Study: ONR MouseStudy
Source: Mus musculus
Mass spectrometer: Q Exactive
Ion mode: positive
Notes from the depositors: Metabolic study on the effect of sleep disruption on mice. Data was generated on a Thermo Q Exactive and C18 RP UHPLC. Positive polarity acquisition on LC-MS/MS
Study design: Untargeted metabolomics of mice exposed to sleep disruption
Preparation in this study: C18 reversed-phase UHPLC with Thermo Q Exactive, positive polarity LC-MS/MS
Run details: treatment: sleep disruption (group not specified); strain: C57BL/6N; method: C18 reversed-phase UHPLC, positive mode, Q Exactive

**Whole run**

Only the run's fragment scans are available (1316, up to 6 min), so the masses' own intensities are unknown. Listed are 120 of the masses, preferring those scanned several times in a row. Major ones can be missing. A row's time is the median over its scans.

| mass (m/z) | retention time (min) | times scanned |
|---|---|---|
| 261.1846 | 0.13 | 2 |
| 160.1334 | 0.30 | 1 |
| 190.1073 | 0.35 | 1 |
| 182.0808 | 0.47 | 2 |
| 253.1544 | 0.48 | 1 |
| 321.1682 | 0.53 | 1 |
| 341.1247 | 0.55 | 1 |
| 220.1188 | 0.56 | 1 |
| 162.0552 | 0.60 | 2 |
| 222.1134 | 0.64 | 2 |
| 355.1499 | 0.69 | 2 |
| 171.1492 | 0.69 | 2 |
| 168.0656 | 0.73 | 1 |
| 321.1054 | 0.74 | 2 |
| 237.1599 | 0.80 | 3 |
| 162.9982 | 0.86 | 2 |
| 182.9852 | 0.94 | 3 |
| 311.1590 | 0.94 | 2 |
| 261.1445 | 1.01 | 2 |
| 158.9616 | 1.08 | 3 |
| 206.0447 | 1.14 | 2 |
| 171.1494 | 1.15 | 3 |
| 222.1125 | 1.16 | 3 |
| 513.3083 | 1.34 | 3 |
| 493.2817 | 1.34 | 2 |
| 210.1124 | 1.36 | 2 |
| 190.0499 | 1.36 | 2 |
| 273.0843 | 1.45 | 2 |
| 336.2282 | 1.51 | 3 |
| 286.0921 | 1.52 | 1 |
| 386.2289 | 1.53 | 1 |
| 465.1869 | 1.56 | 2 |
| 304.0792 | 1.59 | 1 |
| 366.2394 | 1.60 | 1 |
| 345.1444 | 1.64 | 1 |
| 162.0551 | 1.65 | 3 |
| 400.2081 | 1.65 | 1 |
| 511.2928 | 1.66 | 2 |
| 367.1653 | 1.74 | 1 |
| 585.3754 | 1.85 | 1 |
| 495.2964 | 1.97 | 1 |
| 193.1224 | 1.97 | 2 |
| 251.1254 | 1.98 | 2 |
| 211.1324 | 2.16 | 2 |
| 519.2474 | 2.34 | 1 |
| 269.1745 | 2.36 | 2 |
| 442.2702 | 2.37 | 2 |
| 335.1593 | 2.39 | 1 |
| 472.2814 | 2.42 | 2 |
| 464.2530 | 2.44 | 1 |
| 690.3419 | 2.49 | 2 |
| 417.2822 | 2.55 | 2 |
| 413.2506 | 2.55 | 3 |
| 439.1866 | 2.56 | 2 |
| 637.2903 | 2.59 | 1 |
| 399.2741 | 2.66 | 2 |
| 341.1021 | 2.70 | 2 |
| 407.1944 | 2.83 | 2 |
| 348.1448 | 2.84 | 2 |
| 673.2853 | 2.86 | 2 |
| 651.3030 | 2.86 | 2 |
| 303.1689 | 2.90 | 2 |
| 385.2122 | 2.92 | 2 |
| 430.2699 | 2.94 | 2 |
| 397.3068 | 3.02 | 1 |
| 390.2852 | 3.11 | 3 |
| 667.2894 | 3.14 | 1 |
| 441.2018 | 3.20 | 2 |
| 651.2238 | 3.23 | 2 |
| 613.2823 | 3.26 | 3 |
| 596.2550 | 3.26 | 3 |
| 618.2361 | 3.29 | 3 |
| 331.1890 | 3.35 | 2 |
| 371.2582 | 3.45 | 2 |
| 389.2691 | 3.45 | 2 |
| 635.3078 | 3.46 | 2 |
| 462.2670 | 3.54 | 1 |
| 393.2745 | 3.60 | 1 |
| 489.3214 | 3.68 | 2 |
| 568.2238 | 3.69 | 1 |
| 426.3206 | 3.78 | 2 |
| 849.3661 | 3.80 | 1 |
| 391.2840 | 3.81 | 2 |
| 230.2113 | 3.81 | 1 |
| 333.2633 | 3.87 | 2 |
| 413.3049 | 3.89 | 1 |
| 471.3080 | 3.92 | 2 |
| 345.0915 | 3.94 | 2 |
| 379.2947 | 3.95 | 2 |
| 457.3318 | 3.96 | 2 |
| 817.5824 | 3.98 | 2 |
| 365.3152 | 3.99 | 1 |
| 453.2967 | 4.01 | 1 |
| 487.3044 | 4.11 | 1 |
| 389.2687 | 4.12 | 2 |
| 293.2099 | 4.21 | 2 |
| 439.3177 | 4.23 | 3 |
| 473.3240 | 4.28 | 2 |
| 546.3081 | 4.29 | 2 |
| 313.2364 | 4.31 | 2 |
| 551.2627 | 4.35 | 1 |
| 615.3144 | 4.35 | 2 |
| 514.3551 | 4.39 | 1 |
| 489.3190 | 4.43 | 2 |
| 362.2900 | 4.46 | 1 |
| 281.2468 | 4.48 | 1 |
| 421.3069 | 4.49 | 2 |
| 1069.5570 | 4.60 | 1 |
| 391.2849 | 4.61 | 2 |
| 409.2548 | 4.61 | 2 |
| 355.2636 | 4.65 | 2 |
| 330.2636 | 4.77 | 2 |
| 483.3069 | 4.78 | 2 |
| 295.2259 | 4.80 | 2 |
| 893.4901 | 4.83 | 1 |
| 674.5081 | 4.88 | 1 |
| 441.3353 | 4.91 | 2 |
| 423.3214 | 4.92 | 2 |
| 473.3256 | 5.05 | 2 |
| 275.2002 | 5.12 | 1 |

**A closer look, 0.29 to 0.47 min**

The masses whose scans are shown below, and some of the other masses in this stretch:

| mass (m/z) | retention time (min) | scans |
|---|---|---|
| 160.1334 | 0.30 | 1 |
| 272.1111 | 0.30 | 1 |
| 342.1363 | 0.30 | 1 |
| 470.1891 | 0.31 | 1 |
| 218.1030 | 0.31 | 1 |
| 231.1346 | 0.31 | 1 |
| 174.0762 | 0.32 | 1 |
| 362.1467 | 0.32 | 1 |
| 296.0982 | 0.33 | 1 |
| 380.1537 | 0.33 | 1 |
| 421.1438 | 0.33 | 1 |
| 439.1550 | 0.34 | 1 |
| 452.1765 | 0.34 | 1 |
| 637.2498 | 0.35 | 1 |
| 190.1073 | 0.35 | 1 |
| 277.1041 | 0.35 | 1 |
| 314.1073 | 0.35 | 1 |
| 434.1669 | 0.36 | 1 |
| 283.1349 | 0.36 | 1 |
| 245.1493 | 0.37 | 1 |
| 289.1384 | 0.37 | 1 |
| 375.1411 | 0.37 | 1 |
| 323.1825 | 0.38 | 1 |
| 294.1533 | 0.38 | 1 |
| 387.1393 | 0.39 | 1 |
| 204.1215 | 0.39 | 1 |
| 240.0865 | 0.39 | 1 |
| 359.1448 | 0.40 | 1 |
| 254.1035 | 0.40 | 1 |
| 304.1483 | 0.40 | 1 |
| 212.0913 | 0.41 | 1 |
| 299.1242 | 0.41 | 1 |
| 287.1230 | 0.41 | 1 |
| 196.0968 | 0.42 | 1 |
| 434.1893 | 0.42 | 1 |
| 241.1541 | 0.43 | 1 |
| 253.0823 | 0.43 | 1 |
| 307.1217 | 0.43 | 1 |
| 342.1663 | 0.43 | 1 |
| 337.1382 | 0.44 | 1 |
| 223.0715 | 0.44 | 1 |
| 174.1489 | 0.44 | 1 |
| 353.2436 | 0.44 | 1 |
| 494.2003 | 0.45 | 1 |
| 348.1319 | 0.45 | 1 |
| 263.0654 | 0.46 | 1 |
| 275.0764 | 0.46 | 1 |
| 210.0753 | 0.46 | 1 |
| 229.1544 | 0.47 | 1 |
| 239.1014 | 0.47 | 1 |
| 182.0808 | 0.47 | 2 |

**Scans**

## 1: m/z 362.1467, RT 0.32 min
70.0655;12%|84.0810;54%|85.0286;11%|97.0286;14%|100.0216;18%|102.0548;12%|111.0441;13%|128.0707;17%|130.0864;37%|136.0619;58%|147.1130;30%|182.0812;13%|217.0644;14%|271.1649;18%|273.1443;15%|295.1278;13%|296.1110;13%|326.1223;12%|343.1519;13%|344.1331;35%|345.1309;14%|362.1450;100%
Low-mass fragments fit 147.1130 C6H15N2O2+, 130.0864 C6H12NO2+, 128.0707 C6H10NO2+, 111.0441 C6H7O2+, 102.0548 C4H8NO2+, 97.0286 C5H5O2+, 85.0286 C4H5O2+, 84.0810 C5H10N+, 70.0655 C4H8N+.

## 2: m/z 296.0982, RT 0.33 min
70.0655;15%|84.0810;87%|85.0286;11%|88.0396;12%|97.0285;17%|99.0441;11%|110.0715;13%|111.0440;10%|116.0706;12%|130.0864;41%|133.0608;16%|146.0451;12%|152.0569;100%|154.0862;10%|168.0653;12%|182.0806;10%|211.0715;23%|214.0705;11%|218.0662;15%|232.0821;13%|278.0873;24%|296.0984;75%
Likely formula C10H17NO9 ([M+H]+, ion C10H18NO9+). Confidence 0.93. Class: Carboxylic acids and derivatives. A better scan would help confirm this.
Structure candidates for C10H17NO9 [M+H]+, most likely first:
  O=C(O)CC(NCC1(O)OC(CO)C(O)C1O)C(=O)O (10%)
  O=C(O)CC(NCC(=O)C(O)C(O)C(O)CO)C(=O)O (5%)
  something else (85%)
Peak formulas, by exact mass:
  70.0655 C4H8N+
  84.0810 C5H10N+
  85.0286 C4H5O2+
  88.0396 C3H6NO2+
  97.0285 C5H5O2+ (loss of C5H13NO7)
  99.0441 C5H7O2+ (loss of C5H11NO7)
  111.0440 C6H7O2+ (loss of C4H11NO7)
  116.0706 C5H10NO2+ (loss of C5H8O7)
  130.0864 C6H12NO2+ (loss of C4H6O7)
  146.0451 C5H8NO4+ (loss of C5H10O5)
  154.0862 C8H12NO2+ (loss of C2H6O7)
  168.0653 C8H10NO3+
  182.0806 C9H12NO3+
  214.0705 C9H12NO5+
  218.0662 C8H12NO6+ (loss of C2H6O3)
  232.0821 C9H14NO6+ (loss of CH2O2 + H2O)
  278.0873 C10H16NO8+ (loss of H2O)
  296.0984 precursor

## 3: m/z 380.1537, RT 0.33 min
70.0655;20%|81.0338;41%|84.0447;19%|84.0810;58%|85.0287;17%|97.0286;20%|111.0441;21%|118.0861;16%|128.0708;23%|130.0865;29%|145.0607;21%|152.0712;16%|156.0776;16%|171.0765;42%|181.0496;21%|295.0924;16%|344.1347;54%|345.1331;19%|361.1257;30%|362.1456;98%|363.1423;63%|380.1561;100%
Low-mass fragments fit 171.0765 C7H11N2O3+, 152.0712 C8H10NO2+, 145.0607 C5H9N2O3+, 130.0865 C6H12NO2+, 128.0708 C6H10NO2+, 118.0861 C5H12NO2+, 111.0441 C6H7O2+, 97.0286 C5H5O2+, 85.0287 C4H5O2+, 84.0810 C5H10N+, 84.0447 C4H6NO+, 81.0338 C5H5O+, 70.0655 C4H8N+.

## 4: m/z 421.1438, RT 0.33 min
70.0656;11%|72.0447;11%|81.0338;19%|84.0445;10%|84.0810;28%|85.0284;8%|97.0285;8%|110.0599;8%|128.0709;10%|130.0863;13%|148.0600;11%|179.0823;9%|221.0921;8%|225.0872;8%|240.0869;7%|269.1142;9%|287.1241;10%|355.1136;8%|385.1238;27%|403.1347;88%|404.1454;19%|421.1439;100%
Ranked ion formulas (unconfirmed): C16H25N2O11+ 0.81. The first would be C16H24N2O11 as [M+H]+. Under C16H25N2O11+: peaks explained: 403.1347 C16H23N2O10+, 385.1238 C16H21N2O9+, 355.1136 C15H19N2O8+, 287.1241 C12H19N2O6+, 269.1142 C12H17N2O5+, 240.0869 C11H14NO5+, 225.0872 C10H13N2O4+, 221.0921 C11H13N2O3+, 179.0823 C9H11N2O2+, 148.0600 C5H10NO4+, 130.0863 C6H12NO2+, 128.0709 C6H10NO2+, 110.0599 C6H8NO+, 97.0285 C5H5O2+, 85.0284 C4H5O2+, 84.0810 C5H10N+, 84.0445 C4H6NO+, 81.0338 C5H5O+, 72.0447 C3H6NO+, 70.0656 C4H8N+. Mass differences fit H2O to 403.1347, 2 H2O to 385.1238.

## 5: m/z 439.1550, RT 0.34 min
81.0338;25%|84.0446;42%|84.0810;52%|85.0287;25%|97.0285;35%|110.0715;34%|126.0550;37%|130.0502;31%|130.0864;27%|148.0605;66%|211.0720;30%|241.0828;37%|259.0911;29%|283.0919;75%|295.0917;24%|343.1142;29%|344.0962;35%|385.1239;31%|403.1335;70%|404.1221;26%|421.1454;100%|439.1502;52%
Mass differences fit H2O to 421.1454, 2 H2O to 403.1335, 3 H2O to 385.1239, C6H12O6 to 259.0911. Low-mass fragments fit 130.0864 C6H12NO2+, 130.0502 C5H8NO3+, 126.0550 C6H8NO2+, 97.0285 C5H5O2+, 85.0287 C4H5O2+, 84.0810 C5H10N+, 84.0446 C4H6NO+, 81.0338 C5H5O+.

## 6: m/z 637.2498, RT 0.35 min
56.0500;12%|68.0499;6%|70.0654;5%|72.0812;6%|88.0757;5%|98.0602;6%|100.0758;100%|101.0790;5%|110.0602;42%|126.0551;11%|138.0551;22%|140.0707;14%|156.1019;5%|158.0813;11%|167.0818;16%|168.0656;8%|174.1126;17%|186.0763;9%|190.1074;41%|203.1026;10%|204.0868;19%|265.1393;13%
Low-mass fragments fit 158.0813 C7H12NO3+, 140.0707 C7H10NO2+, 138.0551 C7H8NO2+, 126.0551 C6H8NO2+, 110.0602 C6H8NO+, 100.0758 C5H10NO+, 98.0602 C5H8NO+, 72.0812 C4H10N+, 68.0499 C4H6N+, 56.0500 C3H6N+.

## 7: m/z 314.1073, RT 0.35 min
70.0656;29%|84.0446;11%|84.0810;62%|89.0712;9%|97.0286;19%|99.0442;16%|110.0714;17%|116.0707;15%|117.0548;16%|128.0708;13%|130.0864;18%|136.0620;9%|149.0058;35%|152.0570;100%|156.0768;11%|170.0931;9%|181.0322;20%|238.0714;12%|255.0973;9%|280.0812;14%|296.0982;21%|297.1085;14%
Best ion formula, uncertain: C10H20NO10+. This ion alone may not settle the call.

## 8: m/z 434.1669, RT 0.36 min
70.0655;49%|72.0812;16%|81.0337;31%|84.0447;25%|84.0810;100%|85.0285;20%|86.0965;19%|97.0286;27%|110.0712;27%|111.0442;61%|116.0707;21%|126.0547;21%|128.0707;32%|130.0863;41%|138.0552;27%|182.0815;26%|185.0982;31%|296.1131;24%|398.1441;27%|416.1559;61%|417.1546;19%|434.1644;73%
Ranked ion formulas (unconfirmed): C18H28NO11+ 0.63; C19H24N5O7+ 0.37. Under C18H28NO11+: peaks explained: 416.1559 C18H26NO10+, 398.1441 C18H24NO9+, 296.1131 C14H18NO6+, 182.0815 C9H12NO3+, 138.0552 C7H8NO2+, 130.0863 C6H12NO2+, 128.0707 C6H10NO2+, 126.0547 C6H8NO2+, 116.0707 C5H10NO2+, 111.0442 C6H7O2+, 97.0286 C5H5O2+, 86.0965 C5H12N+, 85.0285 C4H5O2+, 84.0810 C5H10N+, 84.0447 C4H6NO+, 81.0337 C5H5O+, 72.0812 C4H10N+, 70.0655 C4H8N+. Mass differences fit H2O to 416.1559.

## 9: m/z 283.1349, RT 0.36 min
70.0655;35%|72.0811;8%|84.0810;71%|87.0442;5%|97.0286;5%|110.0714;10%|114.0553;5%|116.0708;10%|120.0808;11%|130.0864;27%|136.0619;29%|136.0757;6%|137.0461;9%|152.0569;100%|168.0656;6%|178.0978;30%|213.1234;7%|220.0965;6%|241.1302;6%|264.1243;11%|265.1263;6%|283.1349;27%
Low-mass fragments fit 72.0811 C4H10N+, 70.0655 C4H8N+.

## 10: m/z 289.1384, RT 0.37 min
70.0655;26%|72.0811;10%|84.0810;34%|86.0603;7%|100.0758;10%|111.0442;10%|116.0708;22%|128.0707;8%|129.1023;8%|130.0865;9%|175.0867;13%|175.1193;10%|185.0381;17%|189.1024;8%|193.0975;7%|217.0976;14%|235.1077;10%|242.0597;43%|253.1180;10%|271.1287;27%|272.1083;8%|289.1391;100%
Likely formula C12H20N2O6 ([M+H]+, ion C12H21N2O6+). Confidence 0.86. Class: Diazines. A better scan would help confirm this.
Peak formulas, by exact mass:
  70.0655 C4H8N+
  72.0811 C4H10N+
  84.0810 C5H10N+
  86.0603 C4H8NO+
  100.0758 C5H10NO+ (loss of C7H11NO5)
  111.0442 C6H7O2+ (loss of C6H14N2O4)
  116.0708 C5H10NO2+ (loss of C7H11NO4)
  128.0707 C6H10NO2+ (loss of C6H11NO4)
  129.1023 C6H13N2O+ (loss of C6H8O5)
  130.0865 C6H12NO2+ (loss of C6H9NO4)
  175.0867 C10H11N2O+
  189.1024 C11H13N2O+
  193.0975 C10H13N2O2+
  217.0976 C12H13N2O2+
  235.1077 C12H15N2O3+ (loss of 3 H2O)
  253.1180 C12H17N2O4+ (loss of 2 H2O)
  271.1287 C12H19N2O5+ (loss of H2O)
  289.1391 precursor

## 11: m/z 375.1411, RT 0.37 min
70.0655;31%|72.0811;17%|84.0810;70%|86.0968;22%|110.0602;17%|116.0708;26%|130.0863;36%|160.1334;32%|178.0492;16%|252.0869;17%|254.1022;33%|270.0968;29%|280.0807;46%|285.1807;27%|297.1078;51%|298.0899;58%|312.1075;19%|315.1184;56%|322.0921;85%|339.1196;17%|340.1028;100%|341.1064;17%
Ranked ion formulas (unconfirmed): C15H23N2O9+ 0.26. Mass differences fit 2 H2O to 339.1196. Low-mass fragments fit 160.1334 C8H18NO2+, 130.0863 C6H12NO2+, 116.0708 C5H10NO2+, 110.0602 C6H8NO+, 86.0968 C5H12N+, 84.0810 C5H10N+, 72.0811 C4H10N+, 70.0655 C4H8N+.

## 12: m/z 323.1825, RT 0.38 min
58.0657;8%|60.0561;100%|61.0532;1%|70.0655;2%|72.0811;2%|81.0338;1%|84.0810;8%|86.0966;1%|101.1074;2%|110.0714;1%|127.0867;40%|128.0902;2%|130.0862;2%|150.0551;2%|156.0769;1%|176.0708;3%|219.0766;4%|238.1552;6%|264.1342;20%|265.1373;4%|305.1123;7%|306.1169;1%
Best ion formula, uncertain: C14H23N6O3+. Confidence 0.58.
Peak formulas, by exact mass:
  58.0657 C3H8N+
  84.0810 C5H10N+
  127.0867 C6H11N2O+ (loss of C8H12N4O2)
  238.1552 C12H20N3O2+ (loss of C2H3N3O)
  264.1342 C13H18N3O3+ (loss of CH5N3)

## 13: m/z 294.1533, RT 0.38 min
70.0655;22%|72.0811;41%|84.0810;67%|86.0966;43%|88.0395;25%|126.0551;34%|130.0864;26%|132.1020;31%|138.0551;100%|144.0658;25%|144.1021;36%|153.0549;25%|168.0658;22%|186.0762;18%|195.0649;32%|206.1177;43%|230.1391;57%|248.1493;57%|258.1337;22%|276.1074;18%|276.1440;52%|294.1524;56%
Mass differences fit H2O to 276.1440, CH2O2 to 248.1493. Low-mass fragments fit 144.1021 C7H14NO2+, 144.0658 C6H10NO3+, 138.0551 C7H8NO2+, 132.1020 C6H14NO2+, 130.0864 C6H12NO2+, 126.0551 C6H8NO2+, 88.0395 C3H6NO2+, 86.0966 C5H12N+, 84.0810 C5H10N+, 72.0811 C4H10N+, 70.0655 C4H8N+.

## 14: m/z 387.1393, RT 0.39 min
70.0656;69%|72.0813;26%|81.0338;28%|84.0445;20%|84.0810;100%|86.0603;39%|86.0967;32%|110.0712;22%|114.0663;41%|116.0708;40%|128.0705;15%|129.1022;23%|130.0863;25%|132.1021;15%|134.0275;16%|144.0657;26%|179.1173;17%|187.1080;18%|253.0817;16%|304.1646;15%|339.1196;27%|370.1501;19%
Best ion formula, uncertain: C16H23N2O9+. This spectrum alone may not be enough to confirm it. Confidence 0.65.
Peak formulas, by exact mass:
  70.0656 C4H8N+
  72.0813 C4H10N+
  81.0338 C5H5O+
  84.0445 C4H6NO+
  84.0810 C5H10N+
  86.0603 C4H8NO+
  86.0967 C5H12N+
  116.0708 C5H10NO2+
  128.0705 C6H10NO2+
  129.1022 C6H13N2O+
  130.0863 C6H12NO2+
  132.1021 C6H14NO2+
  144.0657 C6H10NO3+
  179.1173 C10H15N2O+
  187.1080 C8H15N2O3+
  253.0817 C11H13N2O5+ (loss of C5H10O4)
  339.1196 C15H19N2O7+ (loss of CH4O2)

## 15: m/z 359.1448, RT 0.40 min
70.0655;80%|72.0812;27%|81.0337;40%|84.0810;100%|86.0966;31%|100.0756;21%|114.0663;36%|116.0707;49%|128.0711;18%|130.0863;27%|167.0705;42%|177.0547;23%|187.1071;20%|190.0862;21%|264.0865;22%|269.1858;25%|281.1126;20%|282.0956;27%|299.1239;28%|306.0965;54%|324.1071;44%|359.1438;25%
Best ion formula, uncertain: C15H23N2O8+. This ion alone may not settle the call. Confidence 0.67.
Peak formulas, by exact mass:
  70.0655 C4H8N+
  72.0812 C4H10N+
  81.0337 C5H5O+
  84.0810 C5H10N+
  86.0966 C5H12N+
  100.0756 C5H10NO+
  116.0707 C5H10NO2+
  128.0711 C6H10NO2+
  130.0863 C6H12NO2+
  167.0705 C9H11O3+ (loss of C6H12N2O5)
  177.0547 C10H9O3+ (loss of C5H14N2O5)
  187.1071 C8H15N2O3+ (loss of C7H8O5)
  190.0862 C11H12NO2+ (loss of C4H11NO6)
  264.0865 C13H14NO5+
  281.1126 C13H17N2O5+ (loss of C2H6O3)
  299.1239 C13H19N2O6+ (loss of C2H4O2)
  306.0965 C15H16NO6+ (loss of 2 H2O + NH3)
  324.1071 C15H18NO7+ (loss of H2O + NH3)
  359.1438 precursor

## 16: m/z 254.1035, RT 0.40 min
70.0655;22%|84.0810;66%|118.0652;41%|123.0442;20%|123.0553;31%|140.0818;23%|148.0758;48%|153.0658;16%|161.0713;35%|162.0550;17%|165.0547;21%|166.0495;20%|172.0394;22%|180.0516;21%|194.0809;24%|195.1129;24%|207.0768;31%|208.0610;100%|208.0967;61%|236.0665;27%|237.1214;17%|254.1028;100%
Probably not a sample metabolite as such: calcium adduct ion, CaC7H19N4O2Na+. Confidence 0.52.

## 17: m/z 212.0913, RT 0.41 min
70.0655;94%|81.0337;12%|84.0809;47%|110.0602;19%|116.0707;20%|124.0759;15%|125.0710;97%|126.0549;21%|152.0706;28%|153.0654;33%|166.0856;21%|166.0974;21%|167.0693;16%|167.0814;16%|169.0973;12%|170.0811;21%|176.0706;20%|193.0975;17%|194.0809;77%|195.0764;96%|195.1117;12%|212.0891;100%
Mass differences fit H2O to 194.0809, C2H2O to 170.0811, CH2O2 to 166.0856, C2H4O2 to 152.0706. Low-mass fragments fit 166.0974 C8H12N3O+, 124.0759 C7H10NO+, 116.0707 C5H10NO2+, 110.0602 C6H8NO+, 84.0809 C5H10N+, 81.0337 C5H5O+, 70.0655 C4H8N+.

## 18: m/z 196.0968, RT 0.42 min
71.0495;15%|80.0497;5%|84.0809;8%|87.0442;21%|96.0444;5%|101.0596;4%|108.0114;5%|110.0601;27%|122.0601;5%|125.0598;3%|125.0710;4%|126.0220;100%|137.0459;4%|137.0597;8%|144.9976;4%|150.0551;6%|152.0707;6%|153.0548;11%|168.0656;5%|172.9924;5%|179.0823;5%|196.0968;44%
Likely formula C10H13NO3 ([M+H]+, ion C10H14NO3+).

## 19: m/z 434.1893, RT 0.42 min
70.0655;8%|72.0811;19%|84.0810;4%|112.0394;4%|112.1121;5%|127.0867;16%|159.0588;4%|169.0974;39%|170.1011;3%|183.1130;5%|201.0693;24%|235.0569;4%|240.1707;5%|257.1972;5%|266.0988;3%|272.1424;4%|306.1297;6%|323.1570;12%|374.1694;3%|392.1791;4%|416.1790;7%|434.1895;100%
Likely formula C17H31N5O4S2 ([M+H]+, ion C17H32N5O4S2+). Confidence 0.87. Class: Carboxylic acids and derivatives.
Peak formulas, by exact mass:
  70.0655 C4H8N+
  72.0811 C4H10N+
  84.0810 C5H10N+
  112.0394 C5H6NO2+
  112.1121 C7H14N+
  127.0867 C6H11N2O+
  159.0588 C6H11N2OS+
  169.0974 C8H13N2O2+
  183.1130 C9H15N2O2+
  240.1707 C12H22N3O2+ (loss of C5H10N2O2S2)
  257.1972 C12H25N4O2+ (loss of C5H7NO2S2)
  266.0988 C9H20N3O2S2+ (loss of C8H12N2O2)
  272.1424 C12H22N3O2S+ (loss of C5H10N2O2S)
  306.1297 C12H24N3O2S2+ (loss of C5H8N2O2)
  323.1570 C12H27N4O2S2+ (loss of C5H5NO2)
  392.1791 C15H30N5O3S2+ (loss of C2H2O)
  416.1790 C17H30N5O3S2+ (loss of H2O)
  434.1895 precursor

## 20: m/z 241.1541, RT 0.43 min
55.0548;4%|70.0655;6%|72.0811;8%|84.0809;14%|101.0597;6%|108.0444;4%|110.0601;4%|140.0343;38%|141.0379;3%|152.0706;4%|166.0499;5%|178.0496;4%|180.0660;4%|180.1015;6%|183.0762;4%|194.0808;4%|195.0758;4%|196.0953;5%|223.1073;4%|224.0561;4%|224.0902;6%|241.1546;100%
Best ion formula, uncertain: C12H21N2O3+. Confidence 0.79.
Peak formulas, by exact mass:
  55.0548 C4H7+ (loss of C8H14N2O3)
  70.0655 C4H8N+ (loss of C8H13NO3)
  72.0811 C4H10N+ (loss of C8H11NO3)
  84.0809 C5H10N+ (loss of C7H11NO3)
  101.0597 C5H9O2+ (loss of C7H12N2O)
  108.0444 C6H6NO+ (loss of C6H15NO2)
  110.0601 C6H8NO+ (loss of C6H13NO2)
  140.0343 C6H6NO3+ (loss of C6H15N)
  152.0706 C8H10NO2+ (loss of C4H11NO)
  180.1015 C10H14NO2+ (loss of C2H7NO)
  183.0762 C8H11N2O3+ (loss of C4H10)
  241.1546 precursor

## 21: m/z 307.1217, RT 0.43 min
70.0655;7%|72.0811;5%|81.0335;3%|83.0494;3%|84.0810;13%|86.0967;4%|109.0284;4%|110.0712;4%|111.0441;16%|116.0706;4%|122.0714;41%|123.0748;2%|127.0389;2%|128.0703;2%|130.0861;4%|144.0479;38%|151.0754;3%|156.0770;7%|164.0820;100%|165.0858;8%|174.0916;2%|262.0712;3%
Likely formula C14H19N4O2S ([M]+, ion C14H19N4O2S+). Confidence 0.90.
Structure candidates for C14H19N4O2S [M]+, most likely first:
  CC(=O)Nc1nc(C)ncc1C[n+]1csc(CCO)c1C (in silico) (20%)
  CC(=O)OCCc1sc[n+](Cc2cnc(C)nc2N)c1C (7%)
  something else (73%)
Peak formulas, by exact mass:
  70.0655 C4H8N+
  72.0811 C4H10N+
  84.0810 C5H10N+
  110.0712 C5H8N3+ (loss of C9H11NO2S)
  111.0441 C6H7O2+ (loss of C8H12N4S)
  122.0714 C6H8N3+ (loss of C8H11NO2S)
  130.0861 C6H12NO2+ (loss of C8H7N3S)
  144.0479 C6H10NOS+ (loss of C8H9N3O)
  156.0770 C6H10N3O2+ (loss of C8H9NS)
  164.0820 C8H10N3O+ (loss of C6H9NOS)

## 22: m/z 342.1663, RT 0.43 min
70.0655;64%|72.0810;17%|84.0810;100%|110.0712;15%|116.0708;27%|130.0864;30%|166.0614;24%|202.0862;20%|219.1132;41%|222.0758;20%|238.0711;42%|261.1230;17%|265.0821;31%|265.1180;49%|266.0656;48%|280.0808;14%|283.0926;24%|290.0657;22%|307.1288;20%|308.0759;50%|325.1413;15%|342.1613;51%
Reads as metal adduct ion. Confidence 0.58.

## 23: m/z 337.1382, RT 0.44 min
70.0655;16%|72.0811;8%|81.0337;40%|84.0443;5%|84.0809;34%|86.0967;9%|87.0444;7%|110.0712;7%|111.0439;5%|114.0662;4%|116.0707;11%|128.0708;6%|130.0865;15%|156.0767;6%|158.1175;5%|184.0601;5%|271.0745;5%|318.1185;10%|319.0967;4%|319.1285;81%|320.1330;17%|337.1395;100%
Best ion formula, uncertain: C16H21N2O6+. A better scan would help confirm this. Confidence 0.61.
Peak formulas, by exact mass:
  70.0655 C4H8N+
  72.0811 C4H10N+
  81.0337 C5H5O+
  84.0443 C4H6NO+
  84.0809 C5H10N+
  86.0967 C5H12N+
  87.0444 C4H7O2+
  111.0439 C6H7O2+
  116.0707 C5H10NO2+
  128.0708 C6H10NO2+
  130.0865 C6H12NO2+
  158.1175 C8H16NO2+ (loss of C8H5NO4)
  184.0601 C8H10NO4+ (loss of C8H11NO2)
  319.1285 C16H19N2O5+ (loss of H2O)
  337.1395 precursor

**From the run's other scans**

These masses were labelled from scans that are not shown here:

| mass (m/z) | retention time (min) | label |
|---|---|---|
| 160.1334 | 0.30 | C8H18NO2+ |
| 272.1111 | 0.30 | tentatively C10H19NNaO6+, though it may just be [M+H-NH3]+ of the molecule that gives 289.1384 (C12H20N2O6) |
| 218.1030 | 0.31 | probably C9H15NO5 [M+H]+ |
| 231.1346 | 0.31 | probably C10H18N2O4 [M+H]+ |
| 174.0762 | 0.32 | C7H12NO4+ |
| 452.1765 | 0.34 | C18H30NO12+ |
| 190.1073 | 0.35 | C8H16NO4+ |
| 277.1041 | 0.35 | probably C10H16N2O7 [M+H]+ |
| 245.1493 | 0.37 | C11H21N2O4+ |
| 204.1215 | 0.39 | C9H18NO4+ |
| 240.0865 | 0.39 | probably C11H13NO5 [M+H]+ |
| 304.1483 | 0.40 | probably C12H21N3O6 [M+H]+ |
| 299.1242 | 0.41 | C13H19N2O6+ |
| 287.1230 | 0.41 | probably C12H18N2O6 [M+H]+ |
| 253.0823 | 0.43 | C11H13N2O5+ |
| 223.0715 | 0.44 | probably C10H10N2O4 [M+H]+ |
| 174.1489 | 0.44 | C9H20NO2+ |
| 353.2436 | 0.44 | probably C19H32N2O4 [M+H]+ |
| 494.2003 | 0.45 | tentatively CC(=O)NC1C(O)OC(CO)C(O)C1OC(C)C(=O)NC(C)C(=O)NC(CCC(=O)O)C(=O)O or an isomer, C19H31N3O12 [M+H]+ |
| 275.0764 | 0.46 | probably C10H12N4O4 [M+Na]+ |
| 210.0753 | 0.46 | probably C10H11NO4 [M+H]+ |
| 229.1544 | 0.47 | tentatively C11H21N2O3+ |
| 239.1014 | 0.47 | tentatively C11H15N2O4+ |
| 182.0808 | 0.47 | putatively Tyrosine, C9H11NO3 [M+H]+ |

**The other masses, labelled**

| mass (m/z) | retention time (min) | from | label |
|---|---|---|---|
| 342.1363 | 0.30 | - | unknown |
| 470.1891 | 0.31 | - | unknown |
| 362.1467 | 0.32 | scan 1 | unknown |
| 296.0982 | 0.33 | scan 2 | probably C10H17NO9 [M+H]+ |
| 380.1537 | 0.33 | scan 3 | unknown |
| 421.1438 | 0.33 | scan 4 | unknown |
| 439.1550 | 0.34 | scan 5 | unknown |
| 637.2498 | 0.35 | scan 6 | unknown |
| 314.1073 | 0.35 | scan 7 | tentatively C10H20NO10+ |
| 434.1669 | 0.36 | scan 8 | unknown |
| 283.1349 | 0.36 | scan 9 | unknown |
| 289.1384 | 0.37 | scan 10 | probably C12H20N2O6 [M+H]+ |
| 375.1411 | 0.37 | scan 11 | unknown |
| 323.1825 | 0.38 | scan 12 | tentatively C14H23N6O3+ |
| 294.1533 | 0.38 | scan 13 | unknown |
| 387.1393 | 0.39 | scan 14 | tentatively C16H23N2O9+ |
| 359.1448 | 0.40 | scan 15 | tentatively C15H23N2O8+ |
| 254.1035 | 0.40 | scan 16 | probably a calcium adduct ion |
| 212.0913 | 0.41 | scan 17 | unknown |
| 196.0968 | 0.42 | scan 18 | probably C10H13NO3 [M+H]+ |
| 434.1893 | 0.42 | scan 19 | probably C17H31N5O4S2 [M+H]+ |
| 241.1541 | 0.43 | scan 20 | tentatively C12H21N2O3+ |
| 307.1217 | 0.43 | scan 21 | probably C14H19N4O2S [M]+ |
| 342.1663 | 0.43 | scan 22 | probably a metal adduct ion |
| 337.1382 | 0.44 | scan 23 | tentatively C16H21N2O6+ |
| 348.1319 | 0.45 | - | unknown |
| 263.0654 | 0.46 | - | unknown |